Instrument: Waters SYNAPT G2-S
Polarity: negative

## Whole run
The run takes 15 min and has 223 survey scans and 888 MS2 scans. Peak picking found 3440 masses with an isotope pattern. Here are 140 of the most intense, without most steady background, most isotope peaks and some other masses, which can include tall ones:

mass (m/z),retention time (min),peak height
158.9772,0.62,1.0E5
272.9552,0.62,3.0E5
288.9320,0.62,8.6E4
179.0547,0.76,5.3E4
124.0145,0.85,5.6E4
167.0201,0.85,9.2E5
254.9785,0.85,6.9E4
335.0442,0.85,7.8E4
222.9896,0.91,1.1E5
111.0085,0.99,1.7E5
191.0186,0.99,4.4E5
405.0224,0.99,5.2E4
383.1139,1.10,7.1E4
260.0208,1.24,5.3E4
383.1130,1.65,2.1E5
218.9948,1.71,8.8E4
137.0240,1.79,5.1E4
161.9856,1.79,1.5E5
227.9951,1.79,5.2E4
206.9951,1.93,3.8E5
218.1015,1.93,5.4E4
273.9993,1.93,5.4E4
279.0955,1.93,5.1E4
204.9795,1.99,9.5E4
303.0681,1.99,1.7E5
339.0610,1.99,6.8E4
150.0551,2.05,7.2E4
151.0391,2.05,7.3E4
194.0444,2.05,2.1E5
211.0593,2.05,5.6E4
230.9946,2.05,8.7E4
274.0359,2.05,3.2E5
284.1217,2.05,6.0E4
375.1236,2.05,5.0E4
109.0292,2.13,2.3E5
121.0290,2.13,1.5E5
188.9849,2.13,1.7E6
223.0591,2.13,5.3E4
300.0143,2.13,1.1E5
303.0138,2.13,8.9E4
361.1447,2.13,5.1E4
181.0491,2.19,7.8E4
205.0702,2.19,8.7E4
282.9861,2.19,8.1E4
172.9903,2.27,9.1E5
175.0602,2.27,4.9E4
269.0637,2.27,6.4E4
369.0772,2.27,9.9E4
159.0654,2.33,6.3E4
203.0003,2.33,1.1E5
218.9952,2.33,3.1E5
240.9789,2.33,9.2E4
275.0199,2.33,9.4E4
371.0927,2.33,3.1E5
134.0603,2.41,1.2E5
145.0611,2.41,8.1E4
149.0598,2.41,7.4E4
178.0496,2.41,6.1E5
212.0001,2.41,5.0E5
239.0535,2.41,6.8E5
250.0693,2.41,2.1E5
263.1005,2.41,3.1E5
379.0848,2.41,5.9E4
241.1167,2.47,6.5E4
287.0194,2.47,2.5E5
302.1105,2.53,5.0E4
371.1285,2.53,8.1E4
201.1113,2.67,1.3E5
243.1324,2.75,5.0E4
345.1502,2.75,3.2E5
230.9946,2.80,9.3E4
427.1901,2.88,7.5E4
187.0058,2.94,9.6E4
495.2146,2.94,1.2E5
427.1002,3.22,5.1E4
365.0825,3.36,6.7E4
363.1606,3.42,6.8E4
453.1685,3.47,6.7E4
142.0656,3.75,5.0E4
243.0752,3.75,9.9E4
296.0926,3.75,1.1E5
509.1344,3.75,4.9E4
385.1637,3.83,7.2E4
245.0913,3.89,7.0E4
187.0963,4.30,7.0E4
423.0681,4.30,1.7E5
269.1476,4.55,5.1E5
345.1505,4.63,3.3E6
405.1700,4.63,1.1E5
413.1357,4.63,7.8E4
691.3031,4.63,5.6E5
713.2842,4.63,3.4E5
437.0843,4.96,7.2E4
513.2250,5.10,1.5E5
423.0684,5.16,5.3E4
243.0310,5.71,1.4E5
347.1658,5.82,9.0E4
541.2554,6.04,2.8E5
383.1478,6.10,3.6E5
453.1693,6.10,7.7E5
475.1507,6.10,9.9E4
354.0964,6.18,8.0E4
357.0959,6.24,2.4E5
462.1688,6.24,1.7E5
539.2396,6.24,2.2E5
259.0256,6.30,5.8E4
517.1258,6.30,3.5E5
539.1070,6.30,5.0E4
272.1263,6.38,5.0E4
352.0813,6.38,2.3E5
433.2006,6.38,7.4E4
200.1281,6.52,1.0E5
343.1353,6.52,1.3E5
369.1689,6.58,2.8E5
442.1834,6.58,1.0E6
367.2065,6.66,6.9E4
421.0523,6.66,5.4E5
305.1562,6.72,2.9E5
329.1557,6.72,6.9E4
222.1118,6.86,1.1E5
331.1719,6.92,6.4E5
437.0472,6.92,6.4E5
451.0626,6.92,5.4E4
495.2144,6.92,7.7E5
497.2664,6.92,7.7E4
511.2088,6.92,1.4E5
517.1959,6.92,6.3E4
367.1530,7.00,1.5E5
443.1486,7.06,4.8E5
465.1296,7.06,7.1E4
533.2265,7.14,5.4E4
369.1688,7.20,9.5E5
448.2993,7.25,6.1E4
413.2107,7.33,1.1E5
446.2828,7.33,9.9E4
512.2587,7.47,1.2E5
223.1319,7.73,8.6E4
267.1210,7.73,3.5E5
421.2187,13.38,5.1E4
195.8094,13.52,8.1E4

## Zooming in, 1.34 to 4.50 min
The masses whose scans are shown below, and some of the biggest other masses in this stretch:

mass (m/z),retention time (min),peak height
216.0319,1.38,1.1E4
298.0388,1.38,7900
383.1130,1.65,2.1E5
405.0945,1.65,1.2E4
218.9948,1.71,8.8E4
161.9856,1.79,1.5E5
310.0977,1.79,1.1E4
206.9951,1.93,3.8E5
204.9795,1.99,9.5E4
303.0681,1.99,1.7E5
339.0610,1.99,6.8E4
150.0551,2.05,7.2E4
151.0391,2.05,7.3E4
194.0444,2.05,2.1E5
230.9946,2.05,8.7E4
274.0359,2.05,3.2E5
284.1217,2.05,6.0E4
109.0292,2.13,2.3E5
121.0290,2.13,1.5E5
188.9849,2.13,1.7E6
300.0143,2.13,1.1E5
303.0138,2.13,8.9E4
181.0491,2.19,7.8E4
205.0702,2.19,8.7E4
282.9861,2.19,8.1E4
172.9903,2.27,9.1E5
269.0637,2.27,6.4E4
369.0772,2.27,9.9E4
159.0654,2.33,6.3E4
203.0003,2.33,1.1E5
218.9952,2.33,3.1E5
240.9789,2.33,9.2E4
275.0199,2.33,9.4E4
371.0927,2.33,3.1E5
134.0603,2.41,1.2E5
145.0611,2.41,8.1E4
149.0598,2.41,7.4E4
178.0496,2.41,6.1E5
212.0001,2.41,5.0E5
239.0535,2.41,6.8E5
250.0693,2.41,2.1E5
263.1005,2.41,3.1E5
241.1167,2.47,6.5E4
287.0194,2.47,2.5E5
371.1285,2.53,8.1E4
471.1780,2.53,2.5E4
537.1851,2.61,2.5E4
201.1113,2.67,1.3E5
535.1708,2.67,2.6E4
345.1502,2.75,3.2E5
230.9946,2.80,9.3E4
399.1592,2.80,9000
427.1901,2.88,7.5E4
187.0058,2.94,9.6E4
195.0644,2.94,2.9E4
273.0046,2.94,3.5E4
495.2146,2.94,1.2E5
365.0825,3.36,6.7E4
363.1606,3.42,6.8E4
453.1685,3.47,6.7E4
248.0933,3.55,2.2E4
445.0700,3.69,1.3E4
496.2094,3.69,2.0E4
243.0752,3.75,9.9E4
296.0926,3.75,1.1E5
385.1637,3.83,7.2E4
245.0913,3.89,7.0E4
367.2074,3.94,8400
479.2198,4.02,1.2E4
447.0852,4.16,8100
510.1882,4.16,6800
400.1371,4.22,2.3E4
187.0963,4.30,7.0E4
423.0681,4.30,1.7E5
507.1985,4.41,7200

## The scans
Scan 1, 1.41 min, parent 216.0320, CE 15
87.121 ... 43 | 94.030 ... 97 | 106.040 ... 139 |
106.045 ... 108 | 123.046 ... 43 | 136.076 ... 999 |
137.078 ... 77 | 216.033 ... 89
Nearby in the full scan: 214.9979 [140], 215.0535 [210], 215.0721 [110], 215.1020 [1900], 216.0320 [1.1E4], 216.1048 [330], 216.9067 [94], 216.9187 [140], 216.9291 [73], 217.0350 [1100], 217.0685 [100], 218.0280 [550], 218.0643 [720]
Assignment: Ion C8H10NO4S-, likely [M-H]- of C8H11NO4S; structure open. Estimated probability 0.97.
Chance of each structure for C8H11NO4S [M-H]-:
  0.17 Tyramine O-sulfate, NCCc1ccc(OS(=O)(=O)O)cc1
  0.12 m-tyramine sulfate, NCCc1cccc(OS(=O)(=O)O)c1
  0.05 CNCc1cccc(OS(=O)(=O)O)c1 (in silico)
  0.66 none of these
Peak assignments:
  216.033: C8H10NO4S- precursor
  136.076: C8H10NO- (loss of SO3)
  123.046: C7H7O2- (loss of CH3NO2S)
  94.030: C5H4NO- (loss of C3H6O3S)

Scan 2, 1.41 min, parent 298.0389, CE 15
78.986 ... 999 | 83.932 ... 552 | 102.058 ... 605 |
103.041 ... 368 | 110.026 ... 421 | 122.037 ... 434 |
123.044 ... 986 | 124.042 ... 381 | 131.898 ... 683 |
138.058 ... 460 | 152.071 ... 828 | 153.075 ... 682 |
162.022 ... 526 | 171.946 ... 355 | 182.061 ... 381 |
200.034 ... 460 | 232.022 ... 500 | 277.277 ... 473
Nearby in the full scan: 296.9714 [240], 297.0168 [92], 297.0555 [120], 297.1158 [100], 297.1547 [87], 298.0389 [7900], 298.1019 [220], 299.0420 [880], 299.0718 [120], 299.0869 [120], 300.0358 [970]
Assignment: Unassigned.

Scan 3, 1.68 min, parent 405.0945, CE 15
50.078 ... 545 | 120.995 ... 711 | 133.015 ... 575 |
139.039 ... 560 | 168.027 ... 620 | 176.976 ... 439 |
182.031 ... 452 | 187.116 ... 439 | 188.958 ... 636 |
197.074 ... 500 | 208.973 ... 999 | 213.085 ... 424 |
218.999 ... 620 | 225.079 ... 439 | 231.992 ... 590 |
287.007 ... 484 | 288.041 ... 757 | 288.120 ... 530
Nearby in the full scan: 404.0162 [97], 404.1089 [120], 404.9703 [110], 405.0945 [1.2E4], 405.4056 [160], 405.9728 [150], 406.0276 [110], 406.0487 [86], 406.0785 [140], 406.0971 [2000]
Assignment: Best ion formula, uncertain: C21H18NaO7-. This ion alone may not settle the call. Some main peaks are unassigned, so the spectrum may be mixed.

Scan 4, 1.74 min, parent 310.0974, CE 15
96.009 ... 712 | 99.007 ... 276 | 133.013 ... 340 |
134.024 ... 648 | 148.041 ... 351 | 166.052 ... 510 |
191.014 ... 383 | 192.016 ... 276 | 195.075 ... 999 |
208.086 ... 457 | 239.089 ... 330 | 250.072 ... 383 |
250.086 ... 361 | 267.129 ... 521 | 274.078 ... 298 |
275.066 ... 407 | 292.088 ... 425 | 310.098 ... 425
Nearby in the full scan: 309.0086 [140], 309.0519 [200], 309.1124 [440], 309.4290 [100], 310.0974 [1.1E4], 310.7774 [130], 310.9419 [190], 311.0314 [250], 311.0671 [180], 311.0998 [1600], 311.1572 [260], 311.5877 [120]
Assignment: Precursor loses H2O to 292.088, 2 H2O to 274.078.

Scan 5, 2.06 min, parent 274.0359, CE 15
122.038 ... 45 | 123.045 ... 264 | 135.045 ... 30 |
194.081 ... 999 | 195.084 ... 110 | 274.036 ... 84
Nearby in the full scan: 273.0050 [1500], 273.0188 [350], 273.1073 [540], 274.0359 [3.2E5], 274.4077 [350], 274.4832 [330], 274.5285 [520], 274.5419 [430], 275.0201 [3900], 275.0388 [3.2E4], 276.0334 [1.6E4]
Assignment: Ion C10H12NO6S-, likely [M-H]- of C10H13NO6S; structure open. Estimated probability 0.97.
Chance of each structure for C10H13NO6S [M-H]-:
  0.06 CC(=O)NCCc1ccc(OS(=O)(=O)O)c(O)c1 (in silico)
  0.05 CC(=O)NCCc1ccc(O)c(OS(=O)(=O)O)c1 (in silico)
  0.89 none of these
Peak assignments:
  274.036: C10H12NO6S- precursor
  194.081: C10H12NO3- (loss of SO3)
  123.045: C7H7O2- (loss of C3H5NO4S)

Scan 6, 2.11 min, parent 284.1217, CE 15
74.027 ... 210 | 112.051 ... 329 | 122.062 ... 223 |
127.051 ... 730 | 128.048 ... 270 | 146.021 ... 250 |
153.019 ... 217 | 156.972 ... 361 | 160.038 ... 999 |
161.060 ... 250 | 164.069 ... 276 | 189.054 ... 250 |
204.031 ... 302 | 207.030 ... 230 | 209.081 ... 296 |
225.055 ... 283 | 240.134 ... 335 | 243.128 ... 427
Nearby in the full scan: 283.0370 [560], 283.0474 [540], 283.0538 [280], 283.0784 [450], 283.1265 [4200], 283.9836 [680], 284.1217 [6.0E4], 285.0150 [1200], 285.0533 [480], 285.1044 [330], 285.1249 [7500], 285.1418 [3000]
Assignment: Precursor loses CO2 to 240.134.

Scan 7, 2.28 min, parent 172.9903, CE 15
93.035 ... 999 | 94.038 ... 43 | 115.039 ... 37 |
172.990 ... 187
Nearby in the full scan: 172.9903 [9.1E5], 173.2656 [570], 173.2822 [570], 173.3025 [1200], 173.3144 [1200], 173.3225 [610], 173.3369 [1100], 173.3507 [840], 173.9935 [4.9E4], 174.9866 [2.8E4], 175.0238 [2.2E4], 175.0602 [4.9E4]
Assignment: The ion is C6H5O4S-. Estimated probability 1.00. Class: Organic sulfuric acids and derivatives.
Peak assignments:
  172.990: C6H5O4S- precursor
  93.035: C6H5O- (loss of SO3)

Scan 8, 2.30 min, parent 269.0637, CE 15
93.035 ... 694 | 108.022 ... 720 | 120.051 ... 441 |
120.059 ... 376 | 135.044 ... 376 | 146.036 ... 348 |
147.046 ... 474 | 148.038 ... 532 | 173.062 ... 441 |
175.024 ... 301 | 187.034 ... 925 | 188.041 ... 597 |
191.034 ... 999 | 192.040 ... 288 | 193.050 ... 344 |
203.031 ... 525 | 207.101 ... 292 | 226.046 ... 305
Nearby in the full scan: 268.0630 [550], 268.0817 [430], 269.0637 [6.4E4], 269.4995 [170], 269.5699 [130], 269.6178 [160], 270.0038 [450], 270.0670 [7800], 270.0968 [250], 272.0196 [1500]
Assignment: No annotation.

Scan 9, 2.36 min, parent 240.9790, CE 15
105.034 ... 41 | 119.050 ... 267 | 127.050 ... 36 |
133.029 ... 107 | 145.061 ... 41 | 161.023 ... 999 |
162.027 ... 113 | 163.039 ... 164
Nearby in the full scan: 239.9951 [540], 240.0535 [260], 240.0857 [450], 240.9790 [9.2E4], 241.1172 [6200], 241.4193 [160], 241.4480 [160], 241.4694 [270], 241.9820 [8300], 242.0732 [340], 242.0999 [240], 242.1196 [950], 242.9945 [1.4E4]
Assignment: Comes out with scan 7, and together they fit one molecule, C6H6O4S, as [M-H]- there and [M-H+HCOONa]- here. That would make the ion C7H6NaO6S-.
Peak assignments:
  161.023: C7H6NaO3- (loss of SO3)
  105.034: C7H5O- (loss of HNaO5S)

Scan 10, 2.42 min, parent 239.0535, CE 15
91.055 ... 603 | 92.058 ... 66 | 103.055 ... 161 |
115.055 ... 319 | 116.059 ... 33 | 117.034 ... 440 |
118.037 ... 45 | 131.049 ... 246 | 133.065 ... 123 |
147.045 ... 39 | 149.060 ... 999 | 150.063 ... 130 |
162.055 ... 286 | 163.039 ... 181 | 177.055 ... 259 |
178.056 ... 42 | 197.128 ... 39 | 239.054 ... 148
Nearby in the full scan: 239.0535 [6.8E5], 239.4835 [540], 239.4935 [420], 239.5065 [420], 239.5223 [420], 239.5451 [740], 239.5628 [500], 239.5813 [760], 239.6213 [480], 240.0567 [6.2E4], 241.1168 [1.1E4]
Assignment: Likely hydroxybenzyltartaric acid, O=C(O)C(O)C(O)(Cc1ccccc1)C(=O)O (C11H12O6, [M-H]-). Estimated probability 0.71.
Chance of each structure for C11H12O6 [M-H]-:
  0.71 hydroxybenzyltartaric acid, O=C(O)C(O)C(O)(Cc1ccccc1)C(=O)O
  0.29 none of these
Peak assignments:
  239.054: C11H11O6- precursor
  177.055: C10H9O3- (loss of CH2O3)
  163.039: C9H7O3- (piece *C(O)(Cc1ccccc1)C(=O)O)
  149.060: C9H9O2- (loss of C2H2O4)
  133.065: C9H9O- (loss of C2H2O5)
  131.049: C9H7O- (loss of C2H4O5)
  117.034: C8H5O- (loss of C3H6O5)
  115.055: C9H7- (loss of C2H4O6)
  103.055: C8H7- (loss of C3H4O6)
  91.055: C7H7- (piece *Cc1ccccc1)

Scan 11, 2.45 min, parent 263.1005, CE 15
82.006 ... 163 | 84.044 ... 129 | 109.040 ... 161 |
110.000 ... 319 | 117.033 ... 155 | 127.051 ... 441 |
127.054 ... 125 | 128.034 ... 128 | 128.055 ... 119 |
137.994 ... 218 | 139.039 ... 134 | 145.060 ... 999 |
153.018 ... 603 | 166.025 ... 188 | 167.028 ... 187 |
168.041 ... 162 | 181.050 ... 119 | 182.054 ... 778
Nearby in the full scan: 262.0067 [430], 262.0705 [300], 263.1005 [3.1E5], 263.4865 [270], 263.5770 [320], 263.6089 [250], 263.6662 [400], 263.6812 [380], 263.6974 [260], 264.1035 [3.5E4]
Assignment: Ion C11H16N2NaO4-, likely [M+Na-2H]- of C11H18N2O4; structure open. This ion alone may not settle the call. Estimated probability 0.92.
Peak assignments:
  145.060: C3H10N2NaO3- (loss of C8H6O)
  128.034: C5H6NO3- (loss of C6H10NNaO)
  127.051: C5H7N2O2- (loss of C6H9NaO2)
  117.033: C6H6NaO- (loss of C5H10N2O3)
  84.044: C2H7NNaO- (loss of C9H9NO3)

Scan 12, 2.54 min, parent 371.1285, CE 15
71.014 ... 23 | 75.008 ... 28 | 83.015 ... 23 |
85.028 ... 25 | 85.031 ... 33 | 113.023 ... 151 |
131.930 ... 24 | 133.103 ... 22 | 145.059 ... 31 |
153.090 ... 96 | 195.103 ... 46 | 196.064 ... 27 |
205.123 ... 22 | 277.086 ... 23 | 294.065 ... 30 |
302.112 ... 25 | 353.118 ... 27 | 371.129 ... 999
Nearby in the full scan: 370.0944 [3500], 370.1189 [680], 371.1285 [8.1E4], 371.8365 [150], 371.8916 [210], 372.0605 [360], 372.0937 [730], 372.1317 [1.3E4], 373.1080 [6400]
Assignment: Precursor loses H2O to 353.118.

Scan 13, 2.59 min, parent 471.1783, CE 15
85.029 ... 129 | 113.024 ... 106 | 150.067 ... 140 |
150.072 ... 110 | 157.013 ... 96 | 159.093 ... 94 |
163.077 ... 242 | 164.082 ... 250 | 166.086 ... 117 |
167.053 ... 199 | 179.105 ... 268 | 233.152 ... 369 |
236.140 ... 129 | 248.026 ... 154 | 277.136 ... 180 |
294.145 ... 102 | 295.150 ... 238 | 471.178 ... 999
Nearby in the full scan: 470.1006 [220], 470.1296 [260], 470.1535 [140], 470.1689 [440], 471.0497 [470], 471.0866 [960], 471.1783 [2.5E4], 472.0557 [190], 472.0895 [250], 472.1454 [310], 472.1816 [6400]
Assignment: No confident match or formula.

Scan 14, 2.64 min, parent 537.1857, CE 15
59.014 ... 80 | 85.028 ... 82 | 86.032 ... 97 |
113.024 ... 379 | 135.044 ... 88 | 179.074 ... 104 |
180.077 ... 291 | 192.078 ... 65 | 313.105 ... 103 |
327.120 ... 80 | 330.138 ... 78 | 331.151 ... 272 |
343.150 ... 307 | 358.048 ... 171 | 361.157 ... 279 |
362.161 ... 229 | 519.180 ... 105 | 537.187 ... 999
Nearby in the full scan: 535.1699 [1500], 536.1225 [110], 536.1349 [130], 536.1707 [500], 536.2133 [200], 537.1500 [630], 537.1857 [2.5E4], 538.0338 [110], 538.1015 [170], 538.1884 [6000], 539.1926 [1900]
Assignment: Precursor loses C6H8O6 to 361.157.

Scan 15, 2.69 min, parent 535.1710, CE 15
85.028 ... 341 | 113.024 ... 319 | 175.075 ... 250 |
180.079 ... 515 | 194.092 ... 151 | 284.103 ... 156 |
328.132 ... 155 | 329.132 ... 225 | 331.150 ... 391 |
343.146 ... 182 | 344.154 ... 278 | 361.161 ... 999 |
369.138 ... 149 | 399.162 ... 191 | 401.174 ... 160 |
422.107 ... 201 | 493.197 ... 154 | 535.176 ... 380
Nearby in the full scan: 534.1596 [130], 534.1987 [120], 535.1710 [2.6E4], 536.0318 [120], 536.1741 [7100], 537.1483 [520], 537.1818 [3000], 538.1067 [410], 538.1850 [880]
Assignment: Unknown.

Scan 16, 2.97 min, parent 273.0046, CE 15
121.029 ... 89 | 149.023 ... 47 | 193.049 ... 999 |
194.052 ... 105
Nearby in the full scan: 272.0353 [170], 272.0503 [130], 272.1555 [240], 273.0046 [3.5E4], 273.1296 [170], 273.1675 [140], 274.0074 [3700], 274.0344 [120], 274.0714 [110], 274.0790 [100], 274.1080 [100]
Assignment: Best ion formula, uncertain: C10H9O7S-. This scan alone may not settle the call. Estimated probability 0.77.
Chance of each structure for C10H10O7S [M-H]-:
  0.09 ferulic acid 4-sulfate, COc1cc(C=CC(=O)O)ccc1OS(=O)(=O)O
  0.04 Isoferulic acid 3-sulfate, COc1ccc(C=CC(=O)O)cc1OS(=O)(=O)O
  0.87 none of these
Peak assignments:
  193.049: C10H9O4- (loss of SO3)
  121.029: C7H5O2- (loss of C3H4O5S)

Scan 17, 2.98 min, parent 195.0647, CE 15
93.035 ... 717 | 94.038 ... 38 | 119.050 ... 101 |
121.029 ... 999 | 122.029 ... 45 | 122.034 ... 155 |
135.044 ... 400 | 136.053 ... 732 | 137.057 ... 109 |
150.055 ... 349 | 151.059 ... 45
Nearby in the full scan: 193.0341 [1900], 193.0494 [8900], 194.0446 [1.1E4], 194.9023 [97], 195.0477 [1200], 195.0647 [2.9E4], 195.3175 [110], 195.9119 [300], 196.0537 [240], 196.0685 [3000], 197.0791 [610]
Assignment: The ion is C10H11O4-. Estimated probability 1.00.
Peak assignments:
  135.044: C8H7O2- (loss of C2H4O2)
  121.029: C7H5O2- (loss of C3H6O2)
  119.050: C8H7O- (loss of C2H4O3)
  93.035: C6H5O- (loss of C4H6O3)

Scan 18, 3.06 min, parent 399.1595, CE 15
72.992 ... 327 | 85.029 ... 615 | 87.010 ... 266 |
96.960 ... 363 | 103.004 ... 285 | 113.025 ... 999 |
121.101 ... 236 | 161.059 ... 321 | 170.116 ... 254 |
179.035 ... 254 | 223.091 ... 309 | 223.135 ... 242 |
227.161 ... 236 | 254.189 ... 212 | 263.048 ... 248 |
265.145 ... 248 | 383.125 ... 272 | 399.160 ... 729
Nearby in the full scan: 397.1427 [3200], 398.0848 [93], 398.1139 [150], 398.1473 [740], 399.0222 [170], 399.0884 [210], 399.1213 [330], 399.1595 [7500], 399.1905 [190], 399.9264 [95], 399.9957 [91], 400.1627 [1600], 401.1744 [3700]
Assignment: Ranked ion formulas (unconfirmed): C18H27N2O6S- 0.09.

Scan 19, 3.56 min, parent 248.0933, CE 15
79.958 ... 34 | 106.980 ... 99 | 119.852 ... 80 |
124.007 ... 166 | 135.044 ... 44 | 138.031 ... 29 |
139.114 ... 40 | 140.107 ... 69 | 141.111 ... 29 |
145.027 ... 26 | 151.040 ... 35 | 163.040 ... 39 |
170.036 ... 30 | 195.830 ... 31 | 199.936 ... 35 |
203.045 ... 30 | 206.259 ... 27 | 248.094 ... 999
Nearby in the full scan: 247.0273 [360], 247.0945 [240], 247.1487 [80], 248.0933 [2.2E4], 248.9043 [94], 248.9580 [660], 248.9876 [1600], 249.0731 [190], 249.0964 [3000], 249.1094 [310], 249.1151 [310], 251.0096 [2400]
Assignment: Unassigned.

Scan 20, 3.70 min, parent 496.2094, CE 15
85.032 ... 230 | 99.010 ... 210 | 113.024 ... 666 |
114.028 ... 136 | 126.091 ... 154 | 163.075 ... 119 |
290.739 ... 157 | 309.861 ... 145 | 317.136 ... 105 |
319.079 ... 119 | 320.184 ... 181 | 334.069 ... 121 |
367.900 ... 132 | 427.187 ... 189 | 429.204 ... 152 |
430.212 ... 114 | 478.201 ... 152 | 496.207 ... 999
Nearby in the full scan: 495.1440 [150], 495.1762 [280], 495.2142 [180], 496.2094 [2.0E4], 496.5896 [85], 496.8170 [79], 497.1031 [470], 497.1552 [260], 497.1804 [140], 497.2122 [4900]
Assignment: Precursor loses H2O to 478.201.

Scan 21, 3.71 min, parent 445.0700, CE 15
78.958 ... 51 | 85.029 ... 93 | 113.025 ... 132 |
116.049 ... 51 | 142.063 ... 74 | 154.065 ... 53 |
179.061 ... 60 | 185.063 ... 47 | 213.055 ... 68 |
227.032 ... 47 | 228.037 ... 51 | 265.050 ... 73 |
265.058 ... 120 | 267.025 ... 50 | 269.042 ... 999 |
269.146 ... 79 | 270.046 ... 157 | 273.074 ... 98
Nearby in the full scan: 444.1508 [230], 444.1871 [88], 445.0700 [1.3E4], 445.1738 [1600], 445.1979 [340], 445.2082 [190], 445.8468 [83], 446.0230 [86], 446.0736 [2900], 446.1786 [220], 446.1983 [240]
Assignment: Ranked ion formulas (unconfirmed): C20H17N2O8S- 0.10.

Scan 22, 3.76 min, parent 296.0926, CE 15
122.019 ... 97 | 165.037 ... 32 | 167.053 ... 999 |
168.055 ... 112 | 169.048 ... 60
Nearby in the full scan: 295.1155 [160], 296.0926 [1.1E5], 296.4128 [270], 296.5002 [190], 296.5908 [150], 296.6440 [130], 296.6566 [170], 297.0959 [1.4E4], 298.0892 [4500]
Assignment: Ion C14H18NO4S-, likely [M-H]- of C14H19NO4S; structure open. Estimated probability 0.84.
Peak assignments:
  167.053: C9H11OS- (loss of C5H7NO3)

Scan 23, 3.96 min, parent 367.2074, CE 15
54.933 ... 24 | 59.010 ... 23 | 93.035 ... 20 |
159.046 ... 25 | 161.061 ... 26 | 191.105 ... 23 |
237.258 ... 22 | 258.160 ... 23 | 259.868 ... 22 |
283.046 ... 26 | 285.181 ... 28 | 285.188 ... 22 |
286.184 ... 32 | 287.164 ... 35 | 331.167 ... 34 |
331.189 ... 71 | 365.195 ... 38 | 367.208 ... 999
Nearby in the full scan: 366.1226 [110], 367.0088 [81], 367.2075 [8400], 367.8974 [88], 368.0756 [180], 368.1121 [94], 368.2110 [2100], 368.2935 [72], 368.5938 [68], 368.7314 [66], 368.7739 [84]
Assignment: Ranked ion formulas (unconfirmed): C15H31N2O8- 0.30.

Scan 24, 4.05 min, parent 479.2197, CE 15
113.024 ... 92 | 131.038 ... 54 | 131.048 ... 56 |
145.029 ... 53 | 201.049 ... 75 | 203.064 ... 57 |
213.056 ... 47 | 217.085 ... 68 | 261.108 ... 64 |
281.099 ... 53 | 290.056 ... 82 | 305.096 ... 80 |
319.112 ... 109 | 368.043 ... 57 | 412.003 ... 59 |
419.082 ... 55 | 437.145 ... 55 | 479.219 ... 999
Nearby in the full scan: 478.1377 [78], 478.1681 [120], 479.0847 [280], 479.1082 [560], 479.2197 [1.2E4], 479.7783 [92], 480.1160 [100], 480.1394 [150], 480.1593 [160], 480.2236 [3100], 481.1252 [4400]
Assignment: Unassigned.

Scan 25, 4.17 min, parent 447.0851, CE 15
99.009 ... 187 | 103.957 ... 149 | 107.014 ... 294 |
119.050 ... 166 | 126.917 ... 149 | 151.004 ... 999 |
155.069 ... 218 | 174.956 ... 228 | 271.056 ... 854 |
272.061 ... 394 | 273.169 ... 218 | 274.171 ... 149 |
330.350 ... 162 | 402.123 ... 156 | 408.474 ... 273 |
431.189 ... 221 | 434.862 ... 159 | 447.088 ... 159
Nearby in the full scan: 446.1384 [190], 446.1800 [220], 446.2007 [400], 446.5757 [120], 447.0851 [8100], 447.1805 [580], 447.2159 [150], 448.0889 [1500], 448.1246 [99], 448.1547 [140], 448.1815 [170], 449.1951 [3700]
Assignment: Precursor loses C6H8O6 to 271.056.

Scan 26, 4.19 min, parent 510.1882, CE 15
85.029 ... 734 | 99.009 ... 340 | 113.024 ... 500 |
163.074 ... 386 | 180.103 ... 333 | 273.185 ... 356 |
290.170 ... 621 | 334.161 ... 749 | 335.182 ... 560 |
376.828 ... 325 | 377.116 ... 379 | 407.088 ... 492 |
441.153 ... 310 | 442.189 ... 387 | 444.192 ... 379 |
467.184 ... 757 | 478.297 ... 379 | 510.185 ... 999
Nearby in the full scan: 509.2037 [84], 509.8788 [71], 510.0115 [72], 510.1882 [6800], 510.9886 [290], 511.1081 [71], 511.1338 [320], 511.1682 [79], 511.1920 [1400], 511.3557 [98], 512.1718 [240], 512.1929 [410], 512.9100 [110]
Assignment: Precursor loses HNCO to 467.184.

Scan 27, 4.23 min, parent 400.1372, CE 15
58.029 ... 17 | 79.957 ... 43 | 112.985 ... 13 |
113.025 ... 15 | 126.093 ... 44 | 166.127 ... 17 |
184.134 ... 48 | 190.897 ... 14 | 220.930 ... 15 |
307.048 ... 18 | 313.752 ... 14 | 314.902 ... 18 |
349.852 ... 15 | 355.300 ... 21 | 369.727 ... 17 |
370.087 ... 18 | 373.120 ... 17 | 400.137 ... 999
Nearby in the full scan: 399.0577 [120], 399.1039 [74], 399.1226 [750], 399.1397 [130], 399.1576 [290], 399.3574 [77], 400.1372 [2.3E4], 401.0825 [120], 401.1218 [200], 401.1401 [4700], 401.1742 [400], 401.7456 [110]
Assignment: Ranked ion formulas (unconfirmed): C17H26N3O4S2- 0.15.

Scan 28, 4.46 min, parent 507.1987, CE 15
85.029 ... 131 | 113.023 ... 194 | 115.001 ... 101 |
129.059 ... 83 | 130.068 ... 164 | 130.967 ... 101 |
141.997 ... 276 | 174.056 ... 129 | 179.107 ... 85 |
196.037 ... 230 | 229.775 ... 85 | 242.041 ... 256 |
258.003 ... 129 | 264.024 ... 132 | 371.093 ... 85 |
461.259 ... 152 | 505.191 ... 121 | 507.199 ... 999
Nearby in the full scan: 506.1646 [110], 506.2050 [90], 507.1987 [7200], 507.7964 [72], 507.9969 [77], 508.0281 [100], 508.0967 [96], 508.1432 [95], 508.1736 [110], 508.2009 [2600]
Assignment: Unknown.

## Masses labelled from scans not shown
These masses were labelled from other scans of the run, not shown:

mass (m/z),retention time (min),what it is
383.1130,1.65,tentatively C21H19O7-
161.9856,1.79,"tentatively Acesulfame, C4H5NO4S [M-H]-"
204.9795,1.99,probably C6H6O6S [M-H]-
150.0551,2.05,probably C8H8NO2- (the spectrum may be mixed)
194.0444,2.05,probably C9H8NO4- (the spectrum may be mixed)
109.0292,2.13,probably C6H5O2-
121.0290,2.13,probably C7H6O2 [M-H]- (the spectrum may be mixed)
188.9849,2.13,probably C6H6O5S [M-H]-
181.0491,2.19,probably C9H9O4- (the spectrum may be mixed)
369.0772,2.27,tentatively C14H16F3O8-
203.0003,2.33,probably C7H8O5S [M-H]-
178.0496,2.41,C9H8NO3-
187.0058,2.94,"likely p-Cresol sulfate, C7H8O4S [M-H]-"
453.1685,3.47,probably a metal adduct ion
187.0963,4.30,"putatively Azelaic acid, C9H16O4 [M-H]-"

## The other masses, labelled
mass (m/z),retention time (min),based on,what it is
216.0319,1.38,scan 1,probably C8H11NO4S [M-H]-
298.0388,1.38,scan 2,no label
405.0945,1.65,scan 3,tentatively C21H18NaO7- (the spectrum may be mixed)
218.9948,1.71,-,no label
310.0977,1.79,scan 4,no label
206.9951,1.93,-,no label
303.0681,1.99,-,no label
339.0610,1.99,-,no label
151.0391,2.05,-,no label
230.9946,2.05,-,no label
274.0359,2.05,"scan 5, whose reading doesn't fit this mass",no label
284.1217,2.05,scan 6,no label
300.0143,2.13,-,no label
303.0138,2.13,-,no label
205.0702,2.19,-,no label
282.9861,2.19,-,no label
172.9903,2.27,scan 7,C6H5O4S-
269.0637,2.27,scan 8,no label
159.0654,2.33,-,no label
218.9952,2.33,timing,probably [M-H]- of the molecule that gives 240.9789 (C7H8O6S)
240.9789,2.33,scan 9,probably C7H8O6S [M+Na-2H]-
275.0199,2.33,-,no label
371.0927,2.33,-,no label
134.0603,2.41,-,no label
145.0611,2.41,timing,probably an in-source fragment of the molecule that gives 263.1005 (C11H18N2O4)
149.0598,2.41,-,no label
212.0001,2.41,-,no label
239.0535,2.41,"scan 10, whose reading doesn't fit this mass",no label
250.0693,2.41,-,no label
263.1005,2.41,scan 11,probably C11H18N2O4 [M+Na-2H]-
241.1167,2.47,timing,probably [M-H]- of the molecule that gives 263.1005 (C11H18N2O4)
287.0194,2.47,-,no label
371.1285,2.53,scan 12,no label
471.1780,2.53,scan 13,no label
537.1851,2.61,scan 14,no label
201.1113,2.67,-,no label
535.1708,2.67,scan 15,no label
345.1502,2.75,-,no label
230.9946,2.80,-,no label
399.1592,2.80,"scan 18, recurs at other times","no label (perhaps background, or a peak's tail)"
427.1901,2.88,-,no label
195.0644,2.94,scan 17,C10H11O4-
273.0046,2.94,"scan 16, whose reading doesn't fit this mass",no label
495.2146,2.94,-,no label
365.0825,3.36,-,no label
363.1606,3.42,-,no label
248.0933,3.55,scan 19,no label
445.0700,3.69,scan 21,no label
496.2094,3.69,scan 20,no label
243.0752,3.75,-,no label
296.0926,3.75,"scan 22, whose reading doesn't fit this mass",no label
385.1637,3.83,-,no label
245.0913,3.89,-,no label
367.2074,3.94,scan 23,no label
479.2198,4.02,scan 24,no label
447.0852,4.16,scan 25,no label
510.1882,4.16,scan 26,no label
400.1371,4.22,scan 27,no label
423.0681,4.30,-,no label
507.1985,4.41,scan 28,no label

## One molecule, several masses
- At 2.33 min, 2 masses probably come from one molecule, C7H8O6S: 240.9789 [M+Na-2H]- and 218.9952 [M-H]-.
- At 2.41 min, 3 masses probably come from one molecule, C11H18N2O4: 263.1005 [M+Na-2H]-, 241.1167 [M-H]- and 145.0611 fragment.